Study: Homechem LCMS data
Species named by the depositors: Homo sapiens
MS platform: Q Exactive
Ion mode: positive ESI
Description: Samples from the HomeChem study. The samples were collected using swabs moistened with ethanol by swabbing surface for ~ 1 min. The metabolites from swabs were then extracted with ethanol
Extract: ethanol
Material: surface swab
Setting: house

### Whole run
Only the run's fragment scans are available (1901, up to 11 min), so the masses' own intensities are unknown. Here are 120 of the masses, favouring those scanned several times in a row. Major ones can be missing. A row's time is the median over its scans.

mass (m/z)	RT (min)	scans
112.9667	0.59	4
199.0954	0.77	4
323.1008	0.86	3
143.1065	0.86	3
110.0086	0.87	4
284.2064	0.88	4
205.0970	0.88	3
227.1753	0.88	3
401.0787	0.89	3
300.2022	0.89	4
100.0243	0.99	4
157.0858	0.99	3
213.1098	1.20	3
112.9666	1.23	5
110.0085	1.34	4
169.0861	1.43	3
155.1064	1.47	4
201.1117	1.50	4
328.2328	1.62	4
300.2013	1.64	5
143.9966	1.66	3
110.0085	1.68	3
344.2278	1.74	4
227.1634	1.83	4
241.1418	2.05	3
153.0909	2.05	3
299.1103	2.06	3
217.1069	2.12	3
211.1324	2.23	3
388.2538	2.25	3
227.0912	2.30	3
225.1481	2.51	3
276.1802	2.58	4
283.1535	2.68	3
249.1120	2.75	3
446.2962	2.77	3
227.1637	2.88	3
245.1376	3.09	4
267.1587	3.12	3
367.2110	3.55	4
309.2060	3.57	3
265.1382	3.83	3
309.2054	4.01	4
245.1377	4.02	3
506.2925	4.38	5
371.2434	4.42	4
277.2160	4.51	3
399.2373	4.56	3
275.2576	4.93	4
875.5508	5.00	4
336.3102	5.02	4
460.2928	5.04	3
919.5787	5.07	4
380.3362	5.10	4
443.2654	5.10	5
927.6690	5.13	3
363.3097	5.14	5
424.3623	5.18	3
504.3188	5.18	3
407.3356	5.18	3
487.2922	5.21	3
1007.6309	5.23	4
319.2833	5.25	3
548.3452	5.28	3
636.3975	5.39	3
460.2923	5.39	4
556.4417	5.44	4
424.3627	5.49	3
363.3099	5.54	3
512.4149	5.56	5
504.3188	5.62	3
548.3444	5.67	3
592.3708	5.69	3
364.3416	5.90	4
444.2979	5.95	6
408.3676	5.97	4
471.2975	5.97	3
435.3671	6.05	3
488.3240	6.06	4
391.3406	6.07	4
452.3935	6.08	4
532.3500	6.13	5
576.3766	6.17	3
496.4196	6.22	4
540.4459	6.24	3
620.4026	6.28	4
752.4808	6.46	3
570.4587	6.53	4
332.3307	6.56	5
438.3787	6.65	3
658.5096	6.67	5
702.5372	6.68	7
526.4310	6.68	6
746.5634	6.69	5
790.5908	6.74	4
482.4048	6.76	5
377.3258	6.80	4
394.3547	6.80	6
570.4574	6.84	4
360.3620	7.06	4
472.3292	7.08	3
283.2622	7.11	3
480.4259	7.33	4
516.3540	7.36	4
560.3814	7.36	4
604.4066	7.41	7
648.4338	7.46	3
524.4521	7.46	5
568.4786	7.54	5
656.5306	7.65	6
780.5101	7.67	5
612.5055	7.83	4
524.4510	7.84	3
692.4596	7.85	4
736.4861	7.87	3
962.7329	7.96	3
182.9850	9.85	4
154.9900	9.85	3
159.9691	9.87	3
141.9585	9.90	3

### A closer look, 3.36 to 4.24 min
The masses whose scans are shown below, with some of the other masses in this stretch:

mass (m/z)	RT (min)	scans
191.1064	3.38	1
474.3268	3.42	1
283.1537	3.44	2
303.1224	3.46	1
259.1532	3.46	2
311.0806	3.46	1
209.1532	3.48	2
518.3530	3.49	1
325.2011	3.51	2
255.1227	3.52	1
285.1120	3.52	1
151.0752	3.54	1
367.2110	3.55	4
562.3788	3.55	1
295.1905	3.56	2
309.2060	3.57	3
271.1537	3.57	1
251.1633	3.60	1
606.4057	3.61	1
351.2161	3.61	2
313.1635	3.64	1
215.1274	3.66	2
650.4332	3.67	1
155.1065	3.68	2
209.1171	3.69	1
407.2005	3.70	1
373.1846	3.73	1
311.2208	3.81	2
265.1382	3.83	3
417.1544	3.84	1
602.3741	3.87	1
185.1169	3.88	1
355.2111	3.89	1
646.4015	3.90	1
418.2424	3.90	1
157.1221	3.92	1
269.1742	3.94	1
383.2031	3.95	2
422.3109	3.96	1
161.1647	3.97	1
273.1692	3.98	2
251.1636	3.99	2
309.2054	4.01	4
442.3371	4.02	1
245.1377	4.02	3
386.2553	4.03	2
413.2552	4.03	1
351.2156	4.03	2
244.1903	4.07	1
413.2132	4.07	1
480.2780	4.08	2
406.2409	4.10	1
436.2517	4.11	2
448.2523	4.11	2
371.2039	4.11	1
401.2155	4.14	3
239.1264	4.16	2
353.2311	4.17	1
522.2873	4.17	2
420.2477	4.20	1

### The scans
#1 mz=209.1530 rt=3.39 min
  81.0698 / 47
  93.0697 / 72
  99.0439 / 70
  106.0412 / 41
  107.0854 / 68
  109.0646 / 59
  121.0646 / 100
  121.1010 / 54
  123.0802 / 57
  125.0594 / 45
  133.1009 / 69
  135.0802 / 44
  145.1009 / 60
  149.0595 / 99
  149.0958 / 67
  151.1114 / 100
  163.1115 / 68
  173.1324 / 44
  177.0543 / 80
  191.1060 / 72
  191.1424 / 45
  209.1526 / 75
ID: C13H21O2+; most likely C13H20O2 as [M+H]+. No structure assigned. Confidence 0.90.
Peak formulas, by exact mass: 81.0698: C6H9+; 93.0697: C7H9+; 99.0439: C5H7O2+; 106.0412: C7H6O+•; 107.0854: C8H11+; 109.0646: C7H9O+; 121.0646: C8H9O+ (C5H12O lost); 121.1010: C9H13+ (C4H8O2 lost); 123.0802: C8H11O+ (C5H10O lost); 125.0594: C7H9O2+ (C6H12 lost); 133.1009: C10H13+ (C3H8O2 lost); 135.0802: C9H11O+ (C4H10O lost); 145.1009: C11H13+; 149.0958: C10H13O+ (C3H8O lost); 151.1114: C10H15O+ (C3H6O lost); 163.1115: C11H15O+ (C2H6O lost); 173.1324: C13H17+ (2 H2O lost); 191.1424: C13H19O+ (H2O lost); 209.1526: precursor

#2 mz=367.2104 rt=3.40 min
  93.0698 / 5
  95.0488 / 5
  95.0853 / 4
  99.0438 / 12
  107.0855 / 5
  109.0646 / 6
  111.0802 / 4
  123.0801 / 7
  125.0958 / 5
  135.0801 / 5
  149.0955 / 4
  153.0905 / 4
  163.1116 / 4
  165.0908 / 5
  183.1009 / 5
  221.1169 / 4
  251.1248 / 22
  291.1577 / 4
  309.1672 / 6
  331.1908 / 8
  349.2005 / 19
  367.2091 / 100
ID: Likely magnesium adduct ion: MgC16H36O5Cl+. Confidence 0.67.

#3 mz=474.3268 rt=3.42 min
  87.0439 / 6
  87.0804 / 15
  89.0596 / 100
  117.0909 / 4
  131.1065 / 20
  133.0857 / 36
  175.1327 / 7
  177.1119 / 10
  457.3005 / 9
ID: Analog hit: undecaethylene glycol | OCCOCCOCCOCCOCCOCCOCCOCCOCCOCCOCCO | [M+NH4]+ | delta -46.0055 | -CH2O2. 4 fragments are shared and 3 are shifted. That gives C21H44O10 ([M+NH4]+). The link is tentative.
Peak formulas, by exact mass: 87.0439: C4H7O2+; 87.0804: C5H11O+; 89.0596: C4H9O2+; 131.1065: C7H15O2+; 133.0857: C6H13O3+; 175.1327: C9H19O3+; 177.1119: C8H17O4+; 457.3005: C21H45O10+ (NH3 lost)

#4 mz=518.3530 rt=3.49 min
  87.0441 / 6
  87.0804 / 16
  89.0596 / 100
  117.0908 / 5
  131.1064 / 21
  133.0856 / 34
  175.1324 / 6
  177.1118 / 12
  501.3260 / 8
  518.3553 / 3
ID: Level 3: related to the [M+NH4]+ ion of dodecaethylene glycol, OCCOCCOCCOCCOCCOCCOCCOCCOCCOCCOCCOCCO, with -CH2O2 (-46.0055 Da). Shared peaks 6, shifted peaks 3. Ion C23H52NO11+, neutral C23H48O11. Treat the relationship as a lead only.
Peak formulas, by exact mass: 87.0441: C4H7O2+; 87.0804: C5H11O+; 89.0596: C4H9O2+; 117.0908: C6H13O2+; 131.1064: C7H15O2+; 133.0856: C6H13O3+; 175.1324: C9H19O3+; 177.1118: C8H17O4+; 501.3260: C23H49O11+ (NH3 lost); 518.3553: precursor

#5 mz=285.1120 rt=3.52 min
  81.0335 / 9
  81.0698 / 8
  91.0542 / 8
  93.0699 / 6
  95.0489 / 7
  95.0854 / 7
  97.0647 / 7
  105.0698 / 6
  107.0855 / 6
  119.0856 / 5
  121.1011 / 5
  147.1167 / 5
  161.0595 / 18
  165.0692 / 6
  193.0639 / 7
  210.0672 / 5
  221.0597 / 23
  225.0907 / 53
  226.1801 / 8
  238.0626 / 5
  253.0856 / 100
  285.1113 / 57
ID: Composition C17H17O4+; not identified further. Confidence 1.00.
Possible structures for C17H18O5 [M+H-H2O]+ (probability): guaiacyl chalcone, COc1cc(C=CC(O)c2ccc(O)c(OC)c2)ccc1O 0.40; other 0.60
Peak formulas, by exact mass: 81.0335: C5H5O+; 81.0698: C6H9+; 91.0542: C7H7+; 93.0699: C7H9+; 95.0489: C6H7O+; 95.0854: C7H11+; 97.0647: C6H9O+; 105.0698: C8H9+; 107.0855: C8H11+; 119.0856: C9H11+; 121.1011: C9H13+; 161.0595: C10H9O2+; 165.0692: C13H9+; 193.0639: C14H9O+ (C3H8O3 lost); 221.0597: C15H9O2+; 225.0907: C15H13O2+ (C2H4O2 lost); 253.0856: C16H13O3+ (CH4O lost); 285.1113: precursor

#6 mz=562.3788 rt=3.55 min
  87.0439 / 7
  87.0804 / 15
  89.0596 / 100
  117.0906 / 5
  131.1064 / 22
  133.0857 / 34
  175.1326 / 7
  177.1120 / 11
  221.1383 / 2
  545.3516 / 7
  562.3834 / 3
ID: C25H56NO12+; most likely C25H52O12 as [M+NH4]+. No structure assigned. Confidence 0.99. Class: Organooxygen compounds.
Possible structures for C25H52O12 [M+NH4]+ (probability): CCCOCCOCCOCCOCCOCCOCCOCCOCCOCCOCCOCCO 0.43; CC(C)OCCOCCOCCOCCOCCOCCOCCOCCOCCOCCOCCO 0.24; other 0.33
Peak formulas, by exact mass: 87.0439: C4H7O2+; 87.0804: C5H11O+; 89.0596: C4H9O2+; 117.0906: C6H13O2+; 131.1064: C7H15O2+; 133.0857: C6H13O3+; 175.1326: C9H19O3+; 177.1120: C8H17O4+; 545.3516: C25H53O12+ (NH3 lost); 562.3834: precursor

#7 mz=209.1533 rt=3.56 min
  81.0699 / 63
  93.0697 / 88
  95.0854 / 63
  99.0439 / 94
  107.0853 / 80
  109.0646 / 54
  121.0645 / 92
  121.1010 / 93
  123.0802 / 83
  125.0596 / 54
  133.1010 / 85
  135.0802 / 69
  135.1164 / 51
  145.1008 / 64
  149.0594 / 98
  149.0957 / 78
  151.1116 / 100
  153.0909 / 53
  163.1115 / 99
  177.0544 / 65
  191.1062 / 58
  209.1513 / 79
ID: Mass differences fit C2H6O to 163.1115, C4H8 to 153.0909. Small ions: 163.1115 C11H15O+, 151.1116 C10H15O+, 149.0957 C10H13O+, 135.1164 C10H15+, 135.0802 C9H11O+, 133.1010 C10H13+, 125.0596 C7H9O2+, 123.0802 C8H11O+, 121.1010 C9H13+, 121.0645 C8H9O+, 109.0646 C7H9O+, 107.0853 C8H11+, 99.0439 C5H7O2+, 95.0854 C7H11+, 93.0697 C7H9+, 81.0699 C6H9+.

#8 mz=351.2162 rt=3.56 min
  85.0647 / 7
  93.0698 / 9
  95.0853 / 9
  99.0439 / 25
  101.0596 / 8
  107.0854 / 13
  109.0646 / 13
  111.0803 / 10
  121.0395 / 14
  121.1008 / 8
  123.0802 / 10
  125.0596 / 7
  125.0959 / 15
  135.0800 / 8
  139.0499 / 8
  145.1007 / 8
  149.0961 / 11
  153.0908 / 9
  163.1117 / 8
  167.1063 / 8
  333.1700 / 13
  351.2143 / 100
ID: C20H31O5+; most likely C20H30O5 as [M+H]+. No structure assigned. Confidence 0.72.
Peak formulas, by exact mass: 85.0647: C5H9O+; 93.0698: C7H9+; 95.0853: C7H11+; 99.0439: C5H7O2+; 101.0596: C5H9O2+; 107.0854: C8H11+; 109.0646: C7H9O+; 111.0803: C7H11O+; 121.1008: C9H13+; 123.0802: C8H11O+; 125.0596: C7H9O2+; 125.0959: C8H13O+; 135.0800: C9H11O+; 145.1007: C11H13+; 149.0961: C10H13O+; 153.0908: C9H13O2+; 163.1117: C11H15O+; 167.1063: C10H15O2+; 351.2143: precursor

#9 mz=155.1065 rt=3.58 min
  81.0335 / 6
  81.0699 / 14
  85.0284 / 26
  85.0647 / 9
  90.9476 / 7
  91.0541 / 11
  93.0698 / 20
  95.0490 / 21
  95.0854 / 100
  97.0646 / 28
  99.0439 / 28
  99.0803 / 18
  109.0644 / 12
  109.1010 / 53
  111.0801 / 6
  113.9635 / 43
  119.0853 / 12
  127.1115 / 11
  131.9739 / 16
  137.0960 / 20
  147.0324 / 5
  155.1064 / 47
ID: C9H15O2+; most likely C9H14O2 as [M+H]+. No structure assigned. Confidence 0.85.
Possible structures for C9H14O2 [M+H]+ (probability): 4-Oxo-2-nonenal, CCCCCC(=O)C=CC=O 0.08; 5-pentyl-3H-furan-2-one, CCCCCC1=CCC(=O)O1 0.08; 2-propan-2-ylcyclohexane-1,4-dione, CC(C)C1CC(=O)CCC1=O 0.03; other 0.81
Peak formulas, by exact mass: 81.0335: C5H5O+ (C4H10O lost); 81.0699: C6H9+ (C3H6O2 lost); 85.0284: C4H5O2+ (C5H10 lost); 85.0647: C5H9O+ (C4H6O lost); 91.0541: C7H7+; 93.0698: C7H9+ (C2H6O2 lost); 95.0490: C6H7O+ (C3H8O lost); 95.0854: C7H11+ (C2H4O2 lost); 97.0646: C6H9O+ (C3H6O lost); 99.0439: C5H7O2+ (C4H8 lost); 99.0803: C6H11O+ (C3H4O lost); 109.0644: C7H9O+ (C2H6O lost); 109.1010: C8H13+ (CH2O2 lost); 111.0801: C7H11O+ (C2H4O lost); 119.0853: C9H11+ (2 H2O lost); 127.1115: C8H15O+ (CO lost); 137.0960: C9H13O+ (H2O lost); 155.1064: precursor

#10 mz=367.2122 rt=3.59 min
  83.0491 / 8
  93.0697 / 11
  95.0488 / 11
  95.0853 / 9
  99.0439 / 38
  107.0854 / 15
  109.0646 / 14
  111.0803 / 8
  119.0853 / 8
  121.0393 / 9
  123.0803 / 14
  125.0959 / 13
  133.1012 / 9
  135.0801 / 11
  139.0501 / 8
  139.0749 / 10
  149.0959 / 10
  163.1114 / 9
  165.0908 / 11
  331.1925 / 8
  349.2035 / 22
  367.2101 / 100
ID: C20H31O6+; most likely C20H30O6 as [M+H]+. No structure assigned. Confidence 0.81.
Peak formulas, by exact mass: 83.0491: C5H7O+; 93.0697: C7H9+; 95.0488: C6H7O+; 95.0853: C7H11+; 99.0439: C5H7O2+; 107.0854: C8H11+; 109.0646: C7H9O+; 111.0803: C7H11O+; 119.0853: C9H11+; 123.0803: C8H11O+; 125.0959: C8H13O+; 133.1012: C10H13+; 135.0801: C9H11O+; 139.0749: C8H11O2+; 149.0959: C10H13O+; 163.1114: C11H15O+; 165.0908: C10H13O2+; 367.2101: precursor

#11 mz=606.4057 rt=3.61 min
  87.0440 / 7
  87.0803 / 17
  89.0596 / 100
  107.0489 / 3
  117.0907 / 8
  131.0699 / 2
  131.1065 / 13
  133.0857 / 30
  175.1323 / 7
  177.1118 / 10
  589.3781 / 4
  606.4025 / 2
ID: C27H60NO13+; most likely C27H56O13 as [M+NH4]+. No structure assigned. Confidence 0.99. Class: Organooxygen compounds.
Possible structures for C27H56O13 [M+NH4]+ (probability): CCCOCCOCCOCCOCCOCCOCCOCCOCCOCCOCCOCCOCCO 0.28; CC(C)OCCOCCOCCOCCOCCOCCOCCOCCOCCOCCOCCOCCO 0.24; other 0.48
Peak formulas, by exact mass: 87.0440: C4H7O2+; 87.0803: C5H11O+; 89.0596: C4H9O2+; 117.0907: C6H13O2+; 131.1065: C7H15O2+; 133.0857: C6H13O3+; 175.1323: C9H19O3+; 177.1118: C8H17O4+; 589.3781: C27H57O13+ (NH3 lost); 606.4025: precursor

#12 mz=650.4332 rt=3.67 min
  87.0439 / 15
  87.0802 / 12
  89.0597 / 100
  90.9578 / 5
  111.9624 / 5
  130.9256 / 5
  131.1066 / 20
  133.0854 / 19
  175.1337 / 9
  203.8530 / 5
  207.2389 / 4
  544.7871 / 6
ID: C29H64NO14+; most likely C29H60O14 as [M+NH4]+. No structure assigned. Confidence 0.70.
Possible structures for C29H60O14 [M+NH4]+ (probability): CCCOCCOCCOCCOCCOCCOCCOCCOCCOCCOCCOCCOCCOCCO (in silico) 0.09; CC(C)OCCOCCOCCOCCOCCOCCOCCOCCOCCOCCOCCOCCOCCO (in silico) 0.06; other 0.85
Peak formulas, by exact mass: 87.0439: C4H7O2+; 87.0802: C5H11O+; 89.0597: C4H9O2+; 131.1066: C7H15O2+; 133.0854: C6H13O3+

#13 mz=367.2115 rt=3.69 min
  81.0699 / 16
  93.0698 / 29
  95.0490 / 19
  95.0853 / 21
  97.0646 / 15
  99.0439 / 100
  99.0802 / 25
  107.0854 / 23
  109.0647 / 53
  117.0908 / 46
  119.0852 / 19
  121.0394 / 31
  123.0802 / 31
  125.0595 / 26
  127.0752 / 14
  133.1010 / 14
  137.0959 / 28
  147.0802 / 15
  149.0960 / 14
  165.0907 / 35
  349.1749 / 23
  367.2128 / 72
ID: Best ion formula, uncertain: C20H31O6+. A better scan would help confirm this. Confidence 0.88.
Peak formulas, by exact mass: 81.0699: C6H9+; 93.0698: C7H9+; 95.0490: C6H7O+; 95.0853: C7H11+; 97.0646: C6H9O+; 99.0439: C5H7O2+; 99.0802: C6H11O+; 107.0854: C8H11+; 109.0647: C7H9O+; 117.0908: C6H13O2+; 119.0852: C9H11+; 123.0802: C8H11O+; 125.0595: C7H9O2+; 127.0752: C7H11O2+; 133.1010: C10H13+; 137.0959: C9H13O+; 147.0802: C10H11O+; 149.0960: C10H13O+; 165.0907: C10H13O2+; 367.2128: precursor

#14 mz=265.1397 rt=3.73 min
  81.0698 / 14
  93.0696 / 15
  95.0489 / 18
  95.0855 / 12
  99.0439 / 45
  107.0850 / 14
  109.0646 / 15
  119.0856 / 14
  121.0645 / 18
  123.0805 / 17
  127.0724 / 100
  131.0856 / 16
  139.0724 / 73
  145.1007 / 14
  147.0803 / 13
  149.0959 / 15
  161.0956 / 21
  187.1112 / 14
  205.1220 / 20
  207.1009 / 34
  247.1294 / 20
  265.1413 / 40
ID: Mass differences fit H2O to 247.1294. Small ions: 123.0805 C8H11O+, 109.0646 C7H9O+, 107.0850 C8H11+, 99.0439 C5H7O2+, 95.0855 C7H11+, 95.0489 C6H7O+, 93.0696 C7H9+, 81.0698 C6H9+. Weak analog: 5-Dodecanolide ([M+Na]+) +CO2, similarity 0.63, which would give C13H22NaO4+.

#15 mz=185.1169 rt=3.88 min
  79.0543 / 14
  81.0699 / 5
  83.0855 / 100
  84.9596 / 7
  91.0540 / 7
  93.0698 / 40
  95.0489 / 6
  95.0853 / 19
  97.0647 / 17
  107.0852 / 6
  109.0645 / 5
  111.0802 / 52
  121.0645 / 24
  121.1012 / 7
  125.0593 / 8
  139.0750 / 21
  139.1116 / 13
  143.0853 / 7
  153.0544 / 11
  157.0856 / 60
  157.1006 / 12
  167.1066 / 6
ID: Composition C10H17O3+; not identified further. May be an in-source fragment. Confidence 1.00.
Peak formulas, by exact mass: 79.0543: C6H7+; 81.0699: C6H9+; 83.0855: C6H11+; 91.0540: C7H7+; 93.0698: C7H9+ (C3H8O3 lost); 95.0489: C6H7O+ (C4H10O2 lost); 95.0853: C7H11+ (C3H6O3 lost); 97.0647: C6H9O+ (C4H8O2 lost); 107.0852: C8H11+ (C2H6O3 lost); 109.0645: C7H9O+ (C3H8O2 lost); 111.0802: C7H11O+ (C3H6O2 lost); 121.0645: C8H9O+; 121.1012: C9H13+ (CH2O2 + H2O lost); 125.0593: C7H9O2+ (C3H8O lost); 139.0750: C8H11O2+ (C2H6O lost); 139.1116: C9H15O+ (CH2O2 lost); 157.0856: C8H13O3+ (C2H4 lost); 167.1066: C10H15O2+ (H2O lost)

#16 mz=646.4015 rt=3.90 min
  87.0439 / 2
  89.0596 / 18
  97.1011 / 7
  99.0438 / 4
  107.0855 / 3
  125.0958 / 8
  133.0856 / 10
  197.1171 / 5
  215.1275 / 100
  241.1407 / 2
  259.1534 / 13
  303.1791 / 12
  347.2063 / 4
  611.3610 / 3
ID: C29H60NO14+; most likely C29H56O14 as [M+NH4]+. No structure assigned. Confidence 0.99.
Possible structures for C29H56O14 [M+NH4]+ (probability): O=C(O)CCCCCCCC(=O)OCCOCCOCCOCCOCCOCCOCCOCCOCCOCCO (in silico) 0.16; other 0.84
Peak formulas, by exact mass: 89.0596: C4H9O2+; 97.1011: C7H13+; 125.0958: C8H13O+; 133.0856: C6H13O3+; 197.1171: C11H17O3+; 215.1275: C11H19O4+; 259.1534: C13H23O5+; 303.1791: C15H27O6+

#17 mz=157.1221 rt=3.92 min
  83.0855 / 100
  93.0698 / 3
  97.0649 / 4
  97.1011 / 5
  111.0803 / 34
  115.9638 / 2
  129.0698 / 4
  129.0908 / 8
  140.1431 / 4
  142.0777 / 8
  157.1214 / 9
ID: C9H17O2+; most likely C9H16O2 as [M+H]+. No structure assigned. Confidence 0.99.
Possible structures for C9H16O2 [M+H]+ (probability): Ethyl 4-heptenoate, CCC=CCCC(=O)OCC 0.31; ethyl 3,4-dimethylpent-4-enoate, C=C(C)C(C)CC(=O)OCC 0.05; other 0.64
Peak formulas, by exact mass: 83.0855: C6H11+ (C3H6O2 lost); 97.1011: C7H13+ (C2H4O2 lost); 111.0803: C7H11O+ (C2H6O lost); 129.0908: C7H13O2+ (C2H4 lost); 157.1214: precursor

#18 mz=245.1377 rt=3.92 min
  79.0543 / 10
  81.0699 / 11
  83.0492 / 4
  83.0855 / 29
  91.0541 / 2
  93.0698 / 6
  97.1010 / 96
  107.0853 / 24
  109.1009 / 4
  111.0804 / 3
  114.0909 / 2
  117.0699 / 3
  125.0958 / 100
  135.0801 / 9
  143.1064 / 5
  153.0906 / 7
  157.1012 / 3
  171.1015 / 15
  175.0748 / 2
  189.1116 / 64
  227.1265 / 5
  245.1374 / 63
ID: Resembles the [M+H]+ spectrum of Diethyl 2-methyl-3-oxosuccinate (CCOC(=O)C(=O)C(C)C(=O)OCC, m/z 203.0914); the precursor differs by +C3H6. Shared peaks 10, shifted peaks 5. Likely C12H20O5, observed as [M+H]+. The link is tentative.
Peak formulas, by exact mass: 79.0543: C6H7+; 81.0699: C6H9+; 83.0855: C6H11+; 93.0698: C7H9+; 97.1010: C7H13+; 107.0853: C8H11+; 109.1009: C8H13+; 111.0804: C7H11O+; 125.0958: C8H13O+; 135.0801: C9H11O+; 153.0906: C9H13O2+ (C3H8O3 lost); 171.1015: C9H15O3+ (C3H6O2 lost); 189.1116: C9H17O4+ (C3H4O lost); 245.1374: precursor

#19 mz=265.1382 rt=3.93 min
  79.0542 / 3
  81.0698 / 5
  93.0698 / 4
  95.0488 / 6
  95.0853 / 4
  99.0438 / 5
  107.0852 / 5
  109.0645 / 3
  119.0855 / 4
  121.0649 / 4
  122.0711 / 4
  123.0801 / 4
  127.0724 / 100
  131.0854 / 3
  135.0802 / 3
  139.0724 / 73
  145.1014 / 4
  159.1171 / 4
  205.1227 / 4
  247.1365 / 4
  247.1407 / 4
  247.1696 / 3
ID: Small ions: 107.0852 C8H11+, 95.0488 C6H7O+.

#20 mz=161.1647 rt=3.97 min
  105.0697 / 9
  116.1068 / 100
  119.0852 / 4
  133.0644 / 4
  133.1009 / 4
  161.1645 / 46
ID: C8H21N2O+; most likely C8H20N2O as [M+H]+. No structure assigned. Confidence 0.96.
Possible structures for C8H20N2O [M+H]+ (probability): 2-[2-(dimethylamino)ethoxy]-N,N-dimethylethanamine, CN(C)CCOCCN(C)C 0.18; CN(C)CC(C)(CO)N(C)C (in silico) 0.12; other 0.70
Peak formulas, by exact mass: 116.1068: C6H14NO+ (C2H7N lost); 161.1645: precursor

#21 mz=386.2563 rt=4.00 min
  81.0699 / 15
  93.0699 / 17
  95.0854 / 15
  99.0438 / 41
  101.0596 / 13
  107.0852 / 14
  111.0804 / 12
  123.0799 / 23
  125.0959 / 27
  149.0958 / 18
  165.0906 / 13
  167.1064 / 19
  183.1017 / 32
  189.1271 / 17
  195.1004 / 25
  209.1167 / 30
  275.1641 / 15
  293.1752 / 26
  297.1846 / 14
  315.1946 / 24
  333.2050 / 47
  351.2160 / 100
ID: Small ions: 149.0958 C10H13O+, 125.0959 C8H13O+, 123.0799 C8H11O+, 111.0804 C7H11O+, 107.0852 C8H11+, 101.0596 C5H9O2+, 99.0438 C5H7O2+, 95.0854 C7H11+, 93.0699 C7H9+, 81.0699 C6H9+.

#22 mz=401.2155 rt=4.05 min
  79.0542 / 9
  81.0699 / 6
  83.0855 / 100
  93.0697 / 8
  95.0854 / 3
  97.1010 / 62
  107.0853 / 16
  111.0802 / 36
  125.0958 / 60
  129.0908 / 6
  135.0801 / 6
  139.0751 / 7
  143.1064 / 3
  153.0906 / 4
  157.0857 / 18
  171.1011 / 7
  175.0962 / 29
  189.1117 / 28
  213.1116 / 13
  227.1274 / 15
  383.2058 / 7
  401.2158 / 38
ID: Best ion formula, uncertain: C20H33O8+. Confidence 0.70.
Peak formulas, by exact mass: 79.0542: C6H7+; 81.0699: C6H9+; 83.0855: C6H11+; 93.0697: C7H9+; 97.1010: C7H13+; 107.0853: C8H11+; 111.0802: C7H11O+; 125.0958: C8H13O+; 129.0908: C7H13O2+; 135.0801: C9H11O+; 139.0751: C8H11O2+; 153.0906: C9H13O2+; 157.0857: C8H13O3+; 171.1011: C9H15O3+; 175.0962: C8H15O4+; 189.1117: C9H17O4+; 213.1116: C11H17O4+; 227.1274: C12H19O4+; 383.2058: C20H31O7+ (H2O lost); 401.2158: precursor

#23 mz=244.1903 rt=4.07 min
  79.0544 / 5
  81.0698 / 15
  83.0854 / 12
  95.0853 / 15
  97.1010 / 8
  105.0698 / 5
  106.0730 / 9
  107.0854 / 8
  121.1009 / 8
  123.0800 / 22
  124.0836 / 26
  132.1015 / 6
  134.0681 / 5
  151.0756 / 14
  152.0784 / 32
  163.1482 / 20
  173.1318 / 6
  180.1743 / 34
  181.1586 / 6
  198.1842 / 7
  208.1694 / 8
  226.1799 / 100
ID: C13H26NO3+; most likely C13H25NO3 as [M+H]+. No structure assigned. Confidence 0.95.
Possible structures for C13H25NO3 [M+H]+ (probability): 13-amino-13-oxotridecanoic acid, NC(=O)CCCCCCCCCCCC(=O)O (in silico) 0.13; N-Undecanoylglycine, CCCCCCCCCCC(=O)NCC(=O)O 0.10; other 0.77
Peak formulas, by exact mass: 79.0544: C6H7+; 81.0698: C6H9+; 83.0854: C6H11+; 95.0853: C7H11+; 97.1010: C7H13+; 105.0698: C8H9+; 107.0854: C8H11+; 121.1009: C9H13+; 123.0800: C8H11O+; 132.1015: C6H14NO2+; 163.1482: C12H19+; 173.1318: C13H17+; 180.1743: C12H22N+ (CH2O2 + H2O lost); 181.1586: C12H21O+ (CH5NO2 lost); 198.1842: C12H24NO+ (CH2O2 lost); 208.1694: C13H22NO+ (2 H2O lost); 226.1799: C13H24NO2+ (H2O lost)

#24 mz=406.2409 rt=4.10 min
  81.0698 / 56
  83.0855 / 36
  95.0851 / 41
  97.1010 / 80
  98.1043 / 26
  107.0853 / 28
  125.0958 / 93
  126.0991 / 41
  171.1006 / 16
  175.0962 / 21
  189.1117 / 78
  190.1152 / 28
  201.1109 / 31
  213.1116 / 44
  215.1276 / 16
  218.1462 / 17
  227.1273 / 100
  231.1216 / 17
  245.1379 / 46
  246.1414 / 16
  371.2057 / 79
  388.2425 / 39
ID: Best ion formula, uncertain: C19H36NO8+. Confidence 0.51.
Peak formulas, by exact mass: 81.0698: C6H9+; 83.0855: C6H11+; 95.0851: C7H11+; 97.1010: C7H13+; 107.0853: C8H11+; 125.0958: C8H13O+; 171.1006: C9H15O3+; 175.0962: C8H15O4+; 189.1117: C9H17O4+; 201.1109: C10H17O4+; 213.1116: C11H17O4+; 215.1276: C11H19O4+; 227.1273: C12H19O4+; 231.1216: C11H19O5+; 245.1379: C12H21O5+; 371.2057: C19H31O7+ (H2O + NH3 lost)

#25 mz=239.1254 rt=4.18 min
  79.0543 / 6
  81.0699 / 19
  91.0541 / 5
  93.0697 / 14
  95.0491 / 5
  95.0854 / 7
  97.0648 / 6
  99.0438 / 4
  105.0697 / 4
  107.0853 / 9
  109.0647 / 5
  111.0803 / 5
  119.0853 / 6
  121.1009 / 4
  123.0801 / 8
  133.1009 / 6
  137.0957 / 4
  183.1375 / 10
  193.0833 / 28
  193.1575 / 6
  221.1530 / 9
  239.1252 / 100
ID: Composition C11H20NaO4+; not identified further. This ion alone may not settle the call. Confidence 0.98.
Peak formulas, by exact mass: 79.0543: C6H7+; 81.0699: C6H9+; 91.0541: C7H7+; 93.0697: C7H9+; 95.0491: C6H7O+; 95.0854: C7H11+; 97.0648: C6H9O+; 99.0438: C5H7O2+; 105.0697: C8H9+; 107.0853: C8H11+; 109.0647: C7H9O+; 111.0803: C7H11O+; 119.0853: C9H11+; 121.1009: C9H13+; 123.0801: C8H11O+; 133.1009: C10H13+; 137.0957: C9H13O+; 193.0833: C9H14NaO3+ (C2H6O lost); 239.1252: precursor

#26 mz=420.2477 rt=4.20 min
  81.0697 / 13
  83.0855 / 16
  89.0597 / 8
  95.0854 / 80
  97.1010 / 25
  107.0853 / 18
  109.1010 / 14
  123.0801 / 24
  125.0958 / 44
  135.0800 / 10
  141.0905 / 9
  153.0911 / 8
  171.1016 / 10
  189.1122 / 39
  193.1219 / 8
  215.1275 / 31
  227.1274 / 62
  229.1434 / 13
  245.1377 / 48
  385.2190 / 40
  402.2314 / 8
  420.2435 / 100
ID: Small ions: 171.1016 C9H15O3+, 153.0911 C9H13O2+, 141.0905 C8H13O2+, 135.0800 C9H11O+, 125.0958 C8H13O+, 123.0801 C8H11O+, 109.1010 C8H13+, 107.0853 C8H11+, 97.1010 C7H13+, 95.0854 C7H11+, 89.0597 C4H9O2+, 83.0855 C6H11+, 81.0697 C6H9+. Ranked ion formulas (unconfirmed): C18H40NNaO6P+ 0.26; C22H34N3O5+ 0.12.

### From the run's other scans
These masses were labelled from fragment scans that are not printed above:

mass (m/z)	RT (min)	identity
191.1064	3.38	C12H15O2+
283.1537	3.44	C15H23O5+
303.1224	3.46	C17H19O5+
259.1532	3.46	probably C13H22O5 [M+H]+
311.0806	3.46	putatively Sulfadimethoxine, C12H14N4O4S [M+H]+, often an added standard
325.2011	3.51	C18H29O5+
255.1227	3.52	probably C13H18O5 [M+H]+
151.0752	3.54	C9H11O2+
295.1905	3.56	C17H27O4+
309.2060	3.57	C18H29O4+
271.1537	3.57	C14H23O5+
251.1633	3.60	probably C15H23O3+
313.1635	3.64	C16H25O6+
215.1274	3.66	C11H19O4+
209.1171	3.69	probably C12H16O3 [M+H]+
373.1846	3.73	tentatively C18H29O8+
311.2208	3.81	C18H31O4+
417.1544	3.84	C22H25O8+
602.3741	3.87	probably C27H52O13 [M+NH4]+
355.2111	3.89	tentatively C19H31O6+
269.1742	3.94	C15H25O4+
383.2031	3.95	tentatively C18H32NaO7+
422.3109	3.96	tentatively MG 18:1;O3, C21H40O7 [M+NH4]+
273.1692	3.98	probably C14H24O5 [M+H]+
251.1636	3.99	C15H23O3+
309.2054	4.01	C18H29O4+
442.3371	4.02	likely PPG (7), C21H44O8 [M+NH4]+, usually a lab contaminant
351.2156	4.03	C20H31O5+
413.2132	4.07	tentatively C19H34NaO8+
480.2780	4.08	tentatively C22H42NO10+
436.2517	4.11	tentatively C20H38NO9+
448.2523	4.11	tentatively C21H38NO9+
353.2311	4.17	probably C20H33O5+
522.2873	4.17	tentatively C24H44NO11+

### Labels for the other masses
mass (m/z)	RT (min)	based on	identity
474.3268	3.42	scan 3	probably C21H44O10 [M+NH4]+, in a PEG-type series, so probably a contaminant
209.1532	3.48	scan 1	probably C13H20O2 [M+H]+
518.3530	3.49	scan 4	probably C23H48O11 [M+NH4]+, in a PEG-type series, so probably a contaminant
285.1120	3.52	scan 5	C17H17O4+
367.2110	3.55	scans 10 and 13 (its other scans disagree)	probably C20H30O6 [M+H]+
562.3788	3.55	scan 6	probably C25H52O12 [M+NH4]+, in a PEG-type series, so probably a contaminant
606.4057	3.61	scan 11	probably C27H56O13 [M+NH4]+, in a PEG-type series, so probably a contaminant
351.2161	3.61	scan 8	probably C20H30O5 [M+H]+
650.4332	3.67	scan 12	probably C29H60O14 [M+NH4]+, in a PEG-type series, so probably a contaminant
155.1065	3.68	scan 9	probably C9H14O2 [M+H]+
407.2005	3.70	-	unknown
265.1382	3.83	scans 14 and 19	unknown
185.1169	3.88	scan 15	C10H17O3+
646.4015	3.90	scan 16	probably C29H56O14 [M+NH4]+
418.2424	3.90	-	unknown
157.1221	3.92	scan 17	probably C9H16O2 [M+H]+
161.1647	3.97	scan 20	probably C8H20N2O [M+H]+
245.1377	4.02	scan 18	probably C12H20O5 [M+H]+
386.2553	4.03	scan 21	unknown
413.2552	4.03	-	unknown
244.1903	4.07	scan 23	probably C13H25NO3 [M+H]+
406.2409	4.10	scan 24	tentatively C19H36NO8+
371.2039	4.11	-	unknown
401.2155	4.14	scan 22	tentatively C20H33O8+
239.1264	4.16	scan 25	probably C11H20NaO4+
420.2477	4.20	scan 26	unknown